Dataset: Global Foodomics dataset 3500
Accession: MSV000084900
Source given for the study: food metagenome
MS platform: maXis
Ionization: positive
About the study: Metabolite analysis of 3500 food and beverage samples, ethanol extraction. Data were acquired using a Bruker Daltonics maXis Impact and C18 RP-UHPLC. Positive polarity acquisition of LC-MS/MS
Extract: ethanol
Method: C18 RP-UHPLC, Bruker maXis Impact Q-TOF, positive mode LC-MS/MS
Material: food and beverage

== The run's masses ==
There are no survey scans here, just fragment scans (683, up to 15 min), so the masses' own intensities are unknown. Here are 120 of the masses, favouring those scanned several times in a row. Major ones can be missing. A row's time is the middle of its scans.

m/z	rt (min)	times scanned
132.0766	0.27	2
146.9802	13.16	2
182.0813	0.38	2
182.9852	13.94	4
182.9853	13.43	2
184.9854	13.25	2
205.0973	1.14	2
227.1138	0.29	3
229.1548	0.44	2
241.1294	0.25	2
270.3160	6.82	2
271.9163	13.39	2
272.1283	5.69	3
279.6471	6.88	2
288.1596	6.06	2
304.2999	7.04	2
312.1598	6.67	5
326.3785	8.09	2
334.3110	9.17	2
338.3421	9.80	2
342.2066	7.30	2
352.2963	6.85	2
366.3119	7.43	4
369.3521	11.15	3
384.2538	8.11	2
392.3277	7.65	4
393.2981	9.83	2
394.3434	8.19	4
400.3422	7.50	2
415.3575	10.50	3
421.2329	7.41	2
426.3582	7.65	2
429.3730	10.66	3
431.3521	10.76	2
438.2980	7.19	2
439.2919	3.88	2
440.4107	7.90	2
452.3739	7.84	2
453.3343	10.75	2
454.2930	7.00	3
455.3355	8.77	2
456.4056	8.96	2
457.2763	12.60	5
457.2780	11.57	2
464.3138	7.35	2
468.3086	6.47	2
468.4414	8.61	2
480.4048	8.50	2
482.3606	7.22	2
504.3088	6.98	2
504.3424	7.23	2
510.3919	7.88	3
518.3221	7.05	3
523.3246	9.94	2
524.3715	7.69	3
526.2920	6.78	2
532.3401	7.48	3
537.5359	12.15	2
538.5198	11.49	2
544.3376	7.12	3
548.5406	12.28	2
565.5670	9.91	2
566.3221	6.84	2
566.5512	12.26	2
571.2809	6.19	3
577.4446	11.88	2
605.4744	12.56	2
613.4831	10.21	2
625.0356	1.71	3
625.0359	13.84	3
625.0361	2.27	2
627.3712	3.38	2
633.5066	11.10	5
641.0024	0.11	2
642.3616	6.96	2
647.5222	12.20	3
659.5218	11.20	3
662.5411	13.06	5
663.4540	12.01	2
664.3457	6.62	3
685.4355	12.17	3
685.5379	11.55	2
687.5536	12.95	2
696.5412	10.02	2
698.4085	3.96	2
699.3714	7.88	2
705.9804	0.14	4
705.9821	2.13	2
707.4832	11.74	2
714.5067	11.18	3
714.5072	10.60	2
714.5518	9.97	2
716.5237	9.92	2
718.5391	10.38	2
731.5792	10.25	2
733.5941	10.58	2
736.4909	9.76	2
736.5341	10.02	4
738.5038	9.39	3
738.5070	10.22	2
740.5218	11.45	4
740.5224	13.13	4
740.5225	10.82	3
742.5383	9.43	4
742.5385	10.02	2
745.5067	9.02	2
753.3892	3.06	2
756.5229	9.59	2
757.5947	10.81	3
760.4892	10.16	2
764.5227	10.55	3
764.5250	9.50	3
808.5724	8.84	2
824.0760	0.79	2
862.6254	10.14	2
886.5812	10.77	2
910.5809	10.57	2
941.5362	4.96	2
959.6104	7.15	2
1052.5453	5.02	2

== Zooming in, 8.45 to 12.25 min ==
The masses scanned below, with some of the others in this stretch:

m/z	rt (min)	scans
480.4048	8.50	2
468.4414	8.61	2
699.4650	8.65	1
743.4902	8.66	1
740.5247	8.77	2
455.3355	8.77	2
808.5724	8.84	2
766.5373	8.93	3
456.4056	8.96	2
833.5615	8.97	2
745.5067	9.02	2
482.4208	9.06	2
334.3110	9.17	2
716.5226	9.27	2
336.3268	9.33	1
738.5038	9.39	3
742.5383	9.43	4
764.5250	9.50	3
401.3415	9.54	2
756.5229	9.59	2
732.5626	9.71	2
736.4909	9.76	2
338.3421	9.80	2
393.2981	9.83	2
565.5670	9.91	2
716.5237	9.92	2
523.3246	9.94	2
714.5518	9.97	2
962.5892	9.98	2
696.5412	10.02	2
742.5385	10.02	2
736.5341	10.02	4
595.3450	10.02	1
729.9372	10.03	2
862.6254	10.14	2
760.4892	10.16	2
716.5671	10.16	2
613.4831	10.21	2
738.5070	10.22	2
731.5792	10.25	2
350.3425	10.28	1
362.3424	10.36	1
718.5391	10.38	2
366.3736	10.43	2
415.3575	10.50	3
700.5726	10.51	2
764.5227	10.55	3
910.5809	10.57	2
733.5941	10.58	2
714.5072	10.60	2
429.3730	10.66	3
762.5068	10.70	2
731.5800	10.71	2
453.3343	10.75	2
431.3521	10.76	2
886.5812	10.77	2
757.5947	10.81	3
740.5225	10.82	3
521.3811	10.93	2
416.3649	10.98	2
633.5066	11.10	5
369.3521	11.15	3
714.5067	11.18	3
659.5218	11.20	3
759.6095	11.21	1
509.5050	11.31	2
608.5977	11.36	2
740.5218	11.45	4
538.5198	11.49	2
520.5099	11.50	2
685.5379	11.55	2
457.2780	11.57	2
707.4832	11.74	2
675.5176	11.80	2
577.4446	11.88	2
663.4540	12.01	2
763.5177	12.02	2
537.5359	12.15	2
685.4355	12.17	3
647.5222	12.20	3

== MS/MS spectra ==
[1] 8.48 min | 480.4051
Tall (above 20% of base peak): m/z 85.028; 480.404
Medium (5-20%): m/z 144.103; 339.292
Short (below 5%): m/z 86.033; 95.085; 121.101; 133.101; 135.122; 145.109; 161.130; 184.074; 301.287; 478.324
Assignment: Likely the lipid CAR 22:2 (C29H54NO4, [M]+). A better scan would help confirm this.
Assigned peaks: 480.404 precursor | 133.101 C10H13+ | 121.101 C9H13+ | 95.085 C7H11+ | 85.028 C4H5O2+

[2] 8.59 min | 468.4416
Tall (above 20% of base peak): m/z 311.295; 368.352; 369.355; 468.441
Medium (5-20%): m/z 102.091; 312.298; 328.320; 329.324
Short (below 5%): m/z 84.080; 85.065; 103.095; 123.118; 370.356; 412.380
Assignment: Tentatively CCCCCCCCCCCCCCCCCC(=O)OCCN1C(C)(C)CC(O)CC1(C)C or a related isomer (C29H57NO3, [M+H]+).
Assigned peaks: 468.441 precursor | 368.352 C23H46NO2+ | 311.295 C20H39O2+ | 123.118 C9H15+ | 102.091 C5H12NO+

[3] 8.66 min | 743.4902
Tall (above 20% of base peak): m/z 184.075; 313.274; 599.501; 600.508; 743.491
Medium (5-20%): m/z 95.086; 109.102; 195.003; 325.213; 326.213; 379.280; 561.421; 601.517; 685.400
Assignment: By mass alone: 95.086 C7H11+. No formula scored well. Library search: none.

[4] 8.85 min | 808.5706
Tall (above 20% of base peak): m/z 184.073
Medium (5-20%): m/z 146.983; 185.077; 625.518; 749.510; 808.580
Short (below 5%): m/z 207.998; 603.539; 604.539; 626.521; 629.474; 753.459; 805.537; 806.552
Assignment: Ion formula probably C42H83NO11P+. This spectrum alone may not be enough to confirm it.
Assigned peaks: 184.073 C5H15NO4P+
Possible structures for C42H82NO11P [M+H]+ (probability): CCCCCCCCCCCCCCCC(=O)OCC(COP(=O)([O-])OCC[N+](C)(C)C)OC(=O)CCCCCCCC1OOC(CCCCCCCC)O1, p=0.18 | none of these, p=0.82

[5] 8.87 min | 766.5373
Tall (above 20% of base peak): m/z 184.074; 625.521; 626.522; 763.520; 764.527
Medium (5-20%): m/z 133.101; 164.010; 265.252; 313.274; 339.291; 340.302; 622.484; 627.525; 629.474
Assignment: Ion formula C43H77NO8P+; adduct and structure open.

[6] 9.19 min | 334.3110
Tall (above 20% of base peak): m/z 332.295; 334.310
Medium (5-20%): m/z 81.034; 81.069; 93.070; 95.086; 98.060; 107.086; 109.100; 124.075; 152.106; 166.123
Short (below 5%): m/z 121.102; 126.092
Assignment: Ion formula C22H40NO+; adduct and structure open.

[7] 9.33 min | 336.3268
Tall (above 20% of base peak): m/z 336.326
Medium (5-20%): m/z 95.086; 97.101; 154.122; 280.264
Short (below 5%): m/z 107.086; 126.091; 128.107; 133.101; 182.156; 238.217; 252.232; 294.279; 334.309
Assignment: Tentatively the lipid FA 22:2 amide (C22H41NO, [M+H]+). A better scan would help confirm this.
Assigned peaks: 336.326 precursor | 294.279 C19H36NO+ loss of C3H6 | 280.264 C18H34NO+ loss of C4H8 | 252.232 C16H30NO+ loss of C6H12 | 238.217 C15H28NO+ loss of C7H14 | 154.122 C9H16NO+ | 133.101 C10H13+ | 128.107 C7H14NO+ | 126.091 C7H12NO+ | 107.086 C8H11+ | 97.101 C7H13+ | 95.086 C7H11+

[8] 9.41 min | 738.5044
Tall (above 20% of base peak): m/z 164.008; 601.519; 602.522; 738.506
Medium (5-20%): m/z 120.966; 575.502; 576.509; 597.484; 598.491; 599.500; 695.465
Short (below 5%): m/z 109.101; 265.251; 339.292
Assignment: C39H74NNaO8P+; most likely C39H74NO8P as [M+Na]+. No structure assigned.
Assigned peaks: 738.506 precursor | 599.500 C37H68NaO4+ | 598.491 C37H67NaO4+• | 597.484 C37H66NaO4+ | 164.008 C2H8NNaO4P+

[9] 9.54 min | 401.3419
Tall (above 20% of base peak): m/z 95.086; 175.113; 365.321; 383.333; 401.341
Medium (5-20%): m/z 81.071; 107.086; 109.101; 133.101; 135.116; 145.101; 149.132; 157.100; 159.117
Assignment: C27H45O2+; most likely C27H44O2 as [M+H]+. No structure assigned.
Assigned peaks: 401.341 precursor | 365.321 C27H41+ loss of 2 H2O | 159.117 C12H15+ | 157.100 C12H13+ | 149.132 C11H17+ | 145.101 C11H13+ | 135.116 C10H15+ | 133.101 C10H13+ | 109.101 C8H13+ | 107.086 C8H11+ | 95.086 C7H11+ | 81.071 C6H9+
Possible structures for C27H44O2 [M+H]+ (probability): alfacalcidol, C=C1C(=CC=C2CCCC3(C)C2CCC3C(C)CCCC(C)C)CC(O)CC1O, p=0.26 | 7-Oxocholesterol, CC(C)CCCC(C)C1CCC2C3C(=O)C=C4CC(O)CCC4(C)C3CCC12C, p=0.16 | CC(C)CC=CC(C)C1CCC2C3CC=C4C(O)C(O)CCC4(C)C3CCC12C, p=0.10 | 5alpha-Cholestane-3,6-dione, CC(C)CCCC(C)C1CCC2C3CC(=O)C4CC(=O)CCC4(C)C3CCC12C, p=0.07 | Calcidiol, C=C1CCC(O)CC1=CC=C1CCCC2(C)C1CCC2C(C)CCCC(C)(C)O, p=0.06 | none of these, p=0.35

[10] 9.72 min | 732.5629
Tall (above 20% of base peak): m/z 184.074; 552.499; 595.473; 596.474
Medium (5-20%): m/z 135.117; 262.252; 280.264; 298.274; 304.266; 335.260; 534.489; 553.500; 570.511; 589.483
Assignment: Mass differences fit C6H10O5 to 570.511, C6H12O6 to 552.499. By mass alone: 135.117 C10H15+. No formula scored well. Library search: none.

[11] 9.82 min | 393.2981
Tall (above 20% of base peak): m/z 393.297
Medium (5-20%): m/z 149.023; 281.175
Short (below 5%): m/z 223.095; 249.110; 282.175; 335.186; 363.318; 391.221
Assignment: Ion formula probably C22H42NaO4+.

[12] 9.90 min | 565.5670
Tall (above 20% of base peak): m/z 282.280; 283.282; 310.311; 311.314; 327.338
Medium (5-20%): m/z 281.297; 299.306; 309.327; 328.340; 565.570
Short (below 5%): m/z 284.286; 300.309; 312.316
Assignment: Tentatively N-[2-(hexadecanoylamino)ethyl]octadecanamide, CCCCCCCCCCCCCCCCCC(=O)NCCNC(=O)CCCCCCCCCCCCCCC or a related isomer (C36H72N2O2, [M+H]+).
Assigned peaks: 565.570 precursor | 327.338 C20H43N2O+ | 310.311 C20H40NO+ | 309.327 C20H41N2+ | 299.306 C18H39N2O+ | 282.280 C18H36NO+
Possible structures for C36H72N2O2 [M+H]+ (probability): N-[2-(hexadecanoylamino)ethyl]octadecanamide, CCCCCCCCCCCCCCCCCC(=O)NCCNC(=O)CCCCCCCCCCCCCCC, p=0.43 | none of these, p=0.57

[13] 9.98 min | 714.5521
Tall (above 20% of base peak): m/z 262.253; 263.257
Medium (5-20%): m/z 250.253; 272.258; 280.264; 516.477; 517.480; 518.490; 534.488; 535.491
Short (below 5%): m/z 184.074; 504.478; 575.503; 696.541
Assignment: Tentatively the lipid HexCer 34:2;O3 (C40H75NO9, [M+H]+).
Assigned peaks: 696.541 C40H74NO8+ loss of H2O | 575.503 C37H67O4+ | 534.488 C34H64NO3+ | 516.477 C34H62NO2+ | 504.478 C33H62NO2+ | 280.264 C18H34NO+ | 272.258 C16H34NO2+ | 262.253 C18H32N+ | 250.253 C17H32N+

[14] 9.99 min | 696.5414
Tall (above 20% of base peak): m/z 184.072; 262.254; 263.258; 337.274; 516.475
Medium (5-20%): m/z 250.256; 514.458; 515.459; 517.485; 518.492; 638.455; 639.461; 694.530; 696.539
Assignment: Elutes with scan 13, and the two masses fit one molecule, C40H75NO9, as [M+H]+ there and [M+H-H2O]+ here. Going by this scan only: Likely the lipid HexCer 34:3;O2 (C40H73NO8, [M+H]+).
Assigned peaks: 696.539 precursor | 518.492 C34H64NO2+ | 337.274 C21H37O3+ | 262.254 C18H32N+

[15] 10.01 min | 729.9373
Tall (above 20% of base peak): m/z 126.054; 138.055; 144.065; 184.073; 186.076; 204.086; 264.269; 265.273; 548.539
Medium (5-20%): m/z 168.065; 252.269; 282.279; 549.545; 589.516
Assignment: By mass alone: 168.065 C8H10NO3+, 144.065 C6H10NO3+, 138.055 C7H8NO2+. No formula scored well. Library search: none.

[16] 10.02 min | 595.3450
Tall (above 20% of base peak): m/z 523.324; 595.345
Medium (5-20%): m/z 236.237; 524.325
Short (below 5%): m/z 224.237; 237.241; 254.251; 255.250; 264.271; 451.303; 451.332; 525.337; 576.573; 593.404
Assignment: Ion formula probably C30H52NaO10+.

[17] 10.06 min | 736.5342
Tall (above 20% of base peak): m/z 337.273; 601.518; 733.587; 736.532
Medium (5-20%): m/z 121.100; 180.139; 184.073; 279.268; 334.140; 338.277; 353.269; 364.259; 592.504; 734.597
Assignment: Appears at about the same time as scan 13, and together they fit one molecule, C40H75NO9, as [M+H]+ there and [M+Na]+ here. Without that clue: No formula scored well. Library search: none.

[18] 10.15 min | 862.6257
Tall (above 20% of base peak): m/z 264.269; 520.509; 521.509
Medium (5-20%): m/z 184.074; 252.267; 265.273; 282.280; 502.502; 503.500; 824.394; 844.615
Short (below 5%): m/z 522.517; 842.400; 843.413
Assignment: Tentatively the lipid Hex2Cer 34:1;O2 (C46H87NO13, [M+H]+).
Assigned peaks: 844.615 C46H86NO12+ loss of H2O | 520.509 C34H66NO2+ | 282.280 C18H36NO+ | 264.269 C18H34N+

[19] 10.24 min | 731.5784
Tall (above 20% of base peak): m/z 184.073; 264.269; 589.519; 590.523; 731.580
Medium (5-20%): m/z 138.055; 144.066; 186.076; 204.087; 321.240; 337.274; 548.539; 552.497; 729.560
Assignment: By mass alone: 138.055 C7H8NO2+. No formula scored well. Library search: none.

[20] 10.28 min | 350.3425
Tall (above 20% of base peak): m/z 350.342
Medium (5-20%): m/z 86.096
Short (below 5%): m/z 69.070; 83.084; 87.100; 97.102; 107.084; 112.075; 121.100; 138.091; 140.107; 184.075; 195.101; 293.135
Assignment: C23H44NO+; most likely C23H43NO as [M+H]+. No structure assigned.
Assigned peaks: 350.342 precursor | 140.107 C8H14NO+ | 138.091 C8H12NO+ | 112.075 C6H10NO+ | 86.096 C5H12N+ | 69.070 C5H9+

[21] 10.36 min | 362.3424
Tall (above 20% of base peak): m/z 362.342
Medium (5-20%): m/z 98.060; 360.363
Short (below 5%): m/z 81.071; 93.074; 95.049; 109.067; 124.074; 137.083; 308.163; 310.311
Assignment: Ion formula probably C24H44NO+.
Assigned peaks: 362.342 precursor | 310.311 C20H40NO+ loss of C4H4 | 137.083 C8H11NO+• | 98.060 C5H8NO+ | 95.049 C6H7O+ | 81.071 C6H9+

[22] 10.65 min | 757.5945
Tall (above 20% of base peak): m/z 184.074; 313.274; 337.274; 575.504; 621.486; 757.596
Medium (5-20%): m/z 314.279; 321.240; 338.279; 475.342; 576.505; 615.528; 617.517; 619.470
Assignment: No formula scored well. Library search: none.

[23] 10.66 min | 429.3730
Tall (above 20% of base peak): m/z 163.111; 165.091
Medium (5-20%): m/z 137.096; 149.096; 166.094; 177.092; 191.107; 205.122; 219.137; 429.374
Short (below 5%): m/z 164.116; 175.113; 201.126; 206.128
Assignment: C29H49O2+; most likely C29H48O2 as [M+H]+. No structure assigned. Likely class: Prenol lipids.
Assigned peaks: 429.374 precursor | 219.137 C14H19O2+ | 205.122 C13H17O2+ | 201.126 C14H17O+ | 191.107 C12H15O2+ | 165.091 C10H13O2+ | 163.111 C11H15O+ | 149.096 C10H13O+ | 137.096 C9H13O+

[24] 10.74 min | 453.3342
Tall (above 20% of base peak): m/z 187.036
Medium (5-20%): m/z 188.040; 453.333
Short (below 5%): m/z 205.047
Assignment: Ion formula probably C28H46NaO3+.
Assigned peaks: 453.333 precursor | 187.036 C9H8NaO3+
Possible structures for C28H46O3 [M+Na]+ (probability): Cc1c(O)cc2c(c1C=O)OC(C)(CCCC(C)CCCC(C)CCCC(C)C)CC2, p=0.11 | Cc1cc(O)c(C=O)c2c1OC(C)(CCCC(C)CCCC(C)CCCC(C)C)CC2, p=0.10 | CC(=O)c1c(O)ccc2c1OC(C)(CCCC(C)CCCC(C)CCCC(C)C)CC2, p=0.06 | CC(=O)c1cc2c(cc1O)OC(C)(CCCC(C)CCCC(C)CCCC(C)C)CC2, p=0.04 | none of these, p=0.69

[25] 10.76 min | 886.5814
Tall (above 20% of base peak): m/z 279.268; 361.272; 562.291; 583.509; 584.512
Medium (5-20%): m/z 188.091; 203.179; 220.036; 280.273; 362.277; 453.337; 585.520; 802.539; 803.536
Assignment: Tentatively CCCCCC=CCC=CCC=CCC=CCCCC(=O)OC(COC=CCCCCCCCCCCCCCC)COP(=O)(O)OCCNCC1(O)OCC(O)C(O)C1O or a related isomer (C47H84NO12P, [M+H]+).
Assigned peaks: 802.539 C46H77NO8P+ | 583.509 C39H67O3+ | 562.291 C27H47O10P+• | 453.337 C30H45O3+ | 279.268 C19H35O+ | 220.036 C7H11NO5P+ | 203.179 C15H23+

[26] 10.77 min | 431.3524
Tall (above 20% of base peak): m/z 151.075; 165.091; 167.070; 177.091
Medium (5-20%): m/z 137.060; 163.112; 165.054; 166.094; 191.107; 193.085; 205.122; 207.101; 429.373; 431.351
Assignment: Ion formula probably C28H47O3+. A better scan would help confirm this.
Assigned peaks: 431.351 precursor | 207.101 C12H15O3+ | 205.122 C13H17O2+ | 193.085 C11H13O3+ | 191.107 C12H15O2+ | 177.091 C11H13O2+ | 167.070 C9H11O3+ | 165.091 C10H13O2+ | 165.054 C9H9O3+ | 163.112 C11H15O+ | 151.075 C9H11O2+ | 137.060 C8H9O2+
Possible structures for C28H46O3 [M+H]+ (probability): CC1=C(C)C2=C(CCC(C)(CCCC(C)CCCC(C)CCCC(C)C)O2)C(=O)C1=O, p=0.07 | CC(=CCC1=C(O)C(C)=C(C)C(=O)C1=O)CCCC(C)CCCC(C)CCCC(C)C, p=0.04 | Cc1c(O)cc2c(c1C)OC(C)(CCCC(C)CCCC(C)CCCC(C)C)CC2=O, p=0.03 | none of these, p=0.86

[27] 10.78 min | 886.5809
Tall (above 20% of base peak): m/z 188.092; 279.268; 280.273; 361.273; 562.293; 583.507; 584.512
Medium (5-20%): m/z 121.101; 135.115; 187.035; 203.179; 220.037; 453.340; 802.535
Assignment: Tentatively CCCCCC=CCC=CCC=CCC=CCCCC(=O)OC(COC=CCCCCCCCCCCCCCC)COP(=O)(O)OCCNCC1(O)OCC(O)C(O)C1O or a related isomer (C47H84NO12P, [M+H]+).
Assigned peaks: 802.535 C43H79O11P+• | 583.507 C39H67O3+ | 453.340 C33H43N+• | 361.273 C23H37O3+ | 279.268 C19H35O+ | 220.037 C7H11NO5P+ | 203.179 C15H23+ | 188.092 C8H14NO4+ | 121.101 C9H13+

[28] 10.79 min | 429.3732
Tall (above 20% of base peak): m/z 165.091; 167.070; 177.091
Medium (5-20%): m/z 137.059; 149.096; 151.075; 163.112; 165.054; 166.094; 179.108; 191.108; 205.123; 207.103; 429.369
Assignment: Ion formula probably C29H49O2+.
Assigned peaks: 429.369 precursor | 205.123 C13H17O2+ | 177.091 C11H13O2+ | 165.091 C10H13O2+ | 163.112 C11H15O+ | 151.075 C9H11O2+ | 149.096 C10H13O+ | 137.059 C8H9O2+

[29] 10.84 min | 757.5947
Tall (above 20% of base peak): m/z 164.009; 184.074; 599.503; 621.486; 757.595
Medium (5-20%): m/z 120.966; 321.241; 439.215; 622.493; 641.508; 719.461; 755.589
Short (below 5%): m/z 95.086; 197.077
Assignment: By mass alone: 95.086 C7H11+. No formula scored well. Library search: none.

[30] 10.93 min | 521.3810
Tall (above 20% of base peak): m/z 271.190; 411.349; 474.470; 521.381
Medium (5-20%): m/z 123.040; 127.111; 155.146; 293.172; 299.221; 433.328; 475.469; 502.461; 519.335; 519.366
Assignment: By mass alone: 127.111 C8H15O+. No formula scored well. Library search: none.

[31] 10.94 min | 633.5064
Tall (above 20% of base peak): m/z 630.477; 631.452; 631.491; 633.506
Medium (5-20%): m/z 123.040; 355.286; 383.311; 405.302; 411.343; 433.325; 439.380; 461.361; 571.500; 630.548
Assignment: Ion formula probably C37H70NaO6+.

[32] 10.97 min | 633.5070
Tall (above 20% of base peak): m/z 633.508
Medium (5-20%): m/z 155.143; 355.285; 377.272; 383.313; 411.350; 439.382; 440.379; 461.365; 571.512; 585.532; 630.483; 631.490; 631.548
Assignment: Ion formula probably C37H70NaO6+.

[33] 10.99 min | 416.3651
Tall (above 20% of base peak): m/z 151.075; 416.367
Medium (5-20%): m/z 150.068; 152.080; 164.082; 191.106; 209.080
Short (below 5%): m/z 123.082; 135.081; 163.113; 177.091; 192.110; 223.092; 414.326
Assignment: Candidate ion formulas, none certain: C24H51NO2P+, score 0.11. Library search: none.

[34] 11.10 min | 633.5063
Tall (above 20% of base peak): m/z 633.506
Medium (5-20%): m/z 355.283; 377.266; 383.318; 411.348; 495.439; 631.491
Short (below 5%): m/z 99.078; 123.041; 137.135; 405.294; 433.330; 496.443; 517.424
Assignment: Ion formula probably C37H70NaO6+.

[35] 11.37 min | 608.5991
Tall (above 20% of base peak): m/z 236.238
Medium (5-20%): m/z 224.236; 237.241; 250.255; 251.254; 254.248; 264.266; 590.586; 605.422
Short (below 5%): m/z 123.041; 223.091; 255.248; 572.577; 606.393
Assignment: Candidate ion formulas, none certain: C39H78NO3+, score 0.87. The first would be C39H77NO3 as [M+H]+. Under C39H78NO3+: peaks explained: 590.586 C39H76NO2+, 254.248 C16H32NO+, 236.238 C16H30N+. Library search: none.

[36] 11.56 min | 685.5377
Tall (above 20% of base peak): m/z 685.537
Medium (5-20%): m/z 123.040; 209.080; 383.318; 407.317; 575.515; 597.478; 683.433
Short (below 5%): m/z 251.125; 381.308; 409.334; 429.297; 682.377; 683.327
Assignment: Ion formula probably C41H74NaO6+.

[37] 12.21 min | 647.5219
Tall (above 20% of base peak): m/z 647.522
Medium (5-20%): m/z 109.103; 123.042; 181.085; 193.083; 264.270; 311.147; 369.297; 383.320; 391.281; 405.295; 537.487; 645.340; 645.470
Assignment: C38H72NaO6+; most likely C38H72O6 as [M+Na]+. No structure assigned.

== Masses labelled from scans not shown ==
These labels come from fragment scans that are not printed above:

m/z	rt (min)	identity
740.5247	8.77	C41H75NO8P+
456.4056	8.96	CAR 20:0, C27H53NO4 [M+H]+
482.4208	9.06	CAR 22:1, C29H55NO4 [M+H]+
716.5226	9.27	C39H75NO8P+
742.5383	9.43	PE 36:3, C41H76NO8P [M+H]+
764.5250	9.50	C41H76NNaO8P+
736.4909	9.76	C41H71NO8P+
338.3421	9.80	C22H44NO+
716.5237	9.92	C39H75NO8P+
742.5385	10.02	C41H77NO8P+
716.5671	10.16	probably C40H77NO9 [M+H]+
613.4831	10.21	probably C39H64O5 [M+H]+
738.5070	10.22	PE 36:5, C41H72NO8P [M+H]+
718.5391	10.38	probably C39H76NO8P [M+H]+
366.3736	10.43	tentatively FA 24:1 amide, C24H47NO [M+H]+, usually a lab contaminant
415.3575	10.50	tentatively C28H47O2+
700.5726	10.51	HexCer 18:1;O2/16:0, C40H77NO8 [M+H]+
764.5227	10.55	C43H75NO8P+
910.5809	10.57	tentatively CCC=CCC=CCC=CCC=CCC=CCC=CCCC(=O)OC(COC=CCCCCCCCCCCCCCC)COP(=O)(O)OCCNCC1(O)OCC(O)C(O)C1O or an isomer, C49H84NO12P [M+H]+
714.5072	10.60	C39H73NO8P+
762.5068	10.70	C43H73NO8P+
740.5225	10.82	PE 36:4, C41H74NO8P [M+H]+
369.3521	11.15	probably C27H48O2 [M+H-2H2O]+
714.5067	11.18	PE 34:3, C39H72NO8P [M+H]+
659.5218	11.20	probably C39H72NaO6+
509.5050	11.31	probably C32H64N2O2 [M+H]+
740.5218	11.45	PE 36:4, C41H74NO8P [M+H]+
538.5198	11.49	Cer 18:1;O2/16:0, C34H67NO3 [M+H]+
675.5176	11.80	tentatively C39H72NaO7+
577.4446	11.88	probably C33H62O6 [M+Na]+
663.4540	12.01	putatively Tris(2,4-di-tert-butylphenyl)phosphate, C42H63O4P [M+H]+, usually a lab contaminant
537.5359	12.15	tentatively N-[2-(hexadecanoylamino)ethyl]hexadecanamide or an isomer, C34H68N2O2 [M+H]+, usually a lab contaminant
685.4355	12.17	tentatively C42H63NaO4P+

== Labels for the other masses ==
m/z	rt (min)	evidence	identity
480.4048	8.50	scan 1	likely CAR 22:2, C29H54NO4 [M]+
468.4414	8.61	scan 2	tentatively CCCCCCCCCCCCCCCCCC(=O)OCCN1C(C)(C)CC(O)CC1(C)C or an isomer, C29H57NO3 [M+H]+, usually a lab contaminant
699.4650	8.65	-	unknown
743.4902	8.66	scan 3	unknown
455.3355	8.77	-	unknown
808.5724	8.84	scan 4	tentatively C42H83NO11P+
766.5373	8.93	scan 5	probably C43H77NO8P+
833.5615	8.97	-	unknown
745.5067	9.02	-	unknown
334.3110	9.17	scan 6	probably C22H40NO+
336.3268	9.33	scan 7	tentatively FA 22:2 amide, C22H41NO [M+H]+, usually a lab contaminant
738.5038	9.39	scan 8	probably C39H74NO8P [M+Na]+
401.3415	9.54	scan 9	probably C27H44O2 [M+H]+
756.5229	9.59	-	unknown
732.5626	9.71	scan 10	unknown
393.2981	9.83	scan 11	tentatively C22H42NaO4+
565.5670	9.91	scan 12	tentatively N-[2-(hexadecanoylamino)ethyl]octadecanamide or an isomer, C36H72N2O2 [M+H]+, usually a lab contaminant
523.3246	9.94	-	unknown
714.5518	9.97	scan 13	tentatively HexCer 34:2;O3, C40H75NO9 [M+H]+
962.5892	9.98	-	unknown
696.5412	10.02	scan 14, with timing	likely HexCer 34:3;O2, C40H73NO8 [M+H]+, though it may just be [M+H-H2O]+ of the molecule that gives 714.5518 (tentatively HexCer 34:2;O3)
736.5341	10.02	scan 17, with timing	probably [M+Na]+ of the molecule that gives 714.5518 (tentatively HexCer 34:2;O3)
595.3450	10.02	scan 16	tentatively C30H52NaO10+
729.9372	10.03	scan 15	unknown
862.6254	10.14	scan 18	tentatively Hex2Cer 34:1;O2, C46H87NO13 [M+H]+
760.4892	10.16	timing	probably [M+Na]+ of the molecule that gives 738.5070 (PE 36:5)
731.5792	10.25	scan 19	unknown
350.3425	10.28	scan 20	probably C23H43NO [M+H]+
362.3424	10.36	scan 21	tentatively C24H44NO+
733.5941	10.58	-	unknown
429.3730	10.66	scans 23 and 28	probably C29H48O2 [M+H]+
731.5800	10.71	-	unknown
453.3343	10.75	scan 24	tentatively C28H46NaO3+
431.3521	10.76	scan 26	tentatively C28H47O3+
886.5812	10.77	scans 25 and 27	tentatively CCCCCC=CCC=CCC=CCC=CCCCC(=O)OC(COC=CCCCCCCCCCCCCCC)COP(=O)(O)OCCNCC1(O)OCC(O)C(O)C1O or an isomer, C47H84NO12P [M+H]+
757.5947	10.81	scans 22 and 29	unknown
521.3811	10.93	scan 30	unknown
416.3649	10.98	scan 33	unknown
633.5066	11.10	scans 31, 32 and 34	tentatively C37H70NaO6+
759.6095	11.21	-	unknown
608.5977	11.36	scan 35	unknown
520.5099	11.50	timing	probably [M+H-H2O]+ of the molecule that gives 538.5198 (Cer 18:1;O2/16:0)
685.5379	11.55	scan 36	tentatively C41H74NaO6+
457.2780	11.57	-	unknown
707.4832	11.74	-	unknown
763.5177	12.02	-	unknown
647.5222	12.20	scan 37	probably C38H72O6 [M+Na]+

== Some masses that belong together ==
- At 9.97 min, 2 masses probably come from one molecule, tentatively HexCer 34:2;O3 (C40H75NO9): 714.5518 [M+H]+ and 736.5341 [M+Na]+.
- At 10.22 min, 2 masses probably come from one molecule, PE 36:5 (C41H72NO8P): 738.5070 [M+H]+ and 760.4892 [M+Na]+.
- At 11.49 min, 2 masses probably come from one molecule, Cer 18:1;O2/16:0 (C34H67NO3): 538.5198 [M+H]+ and 520.5099 [M+H-H2O]+.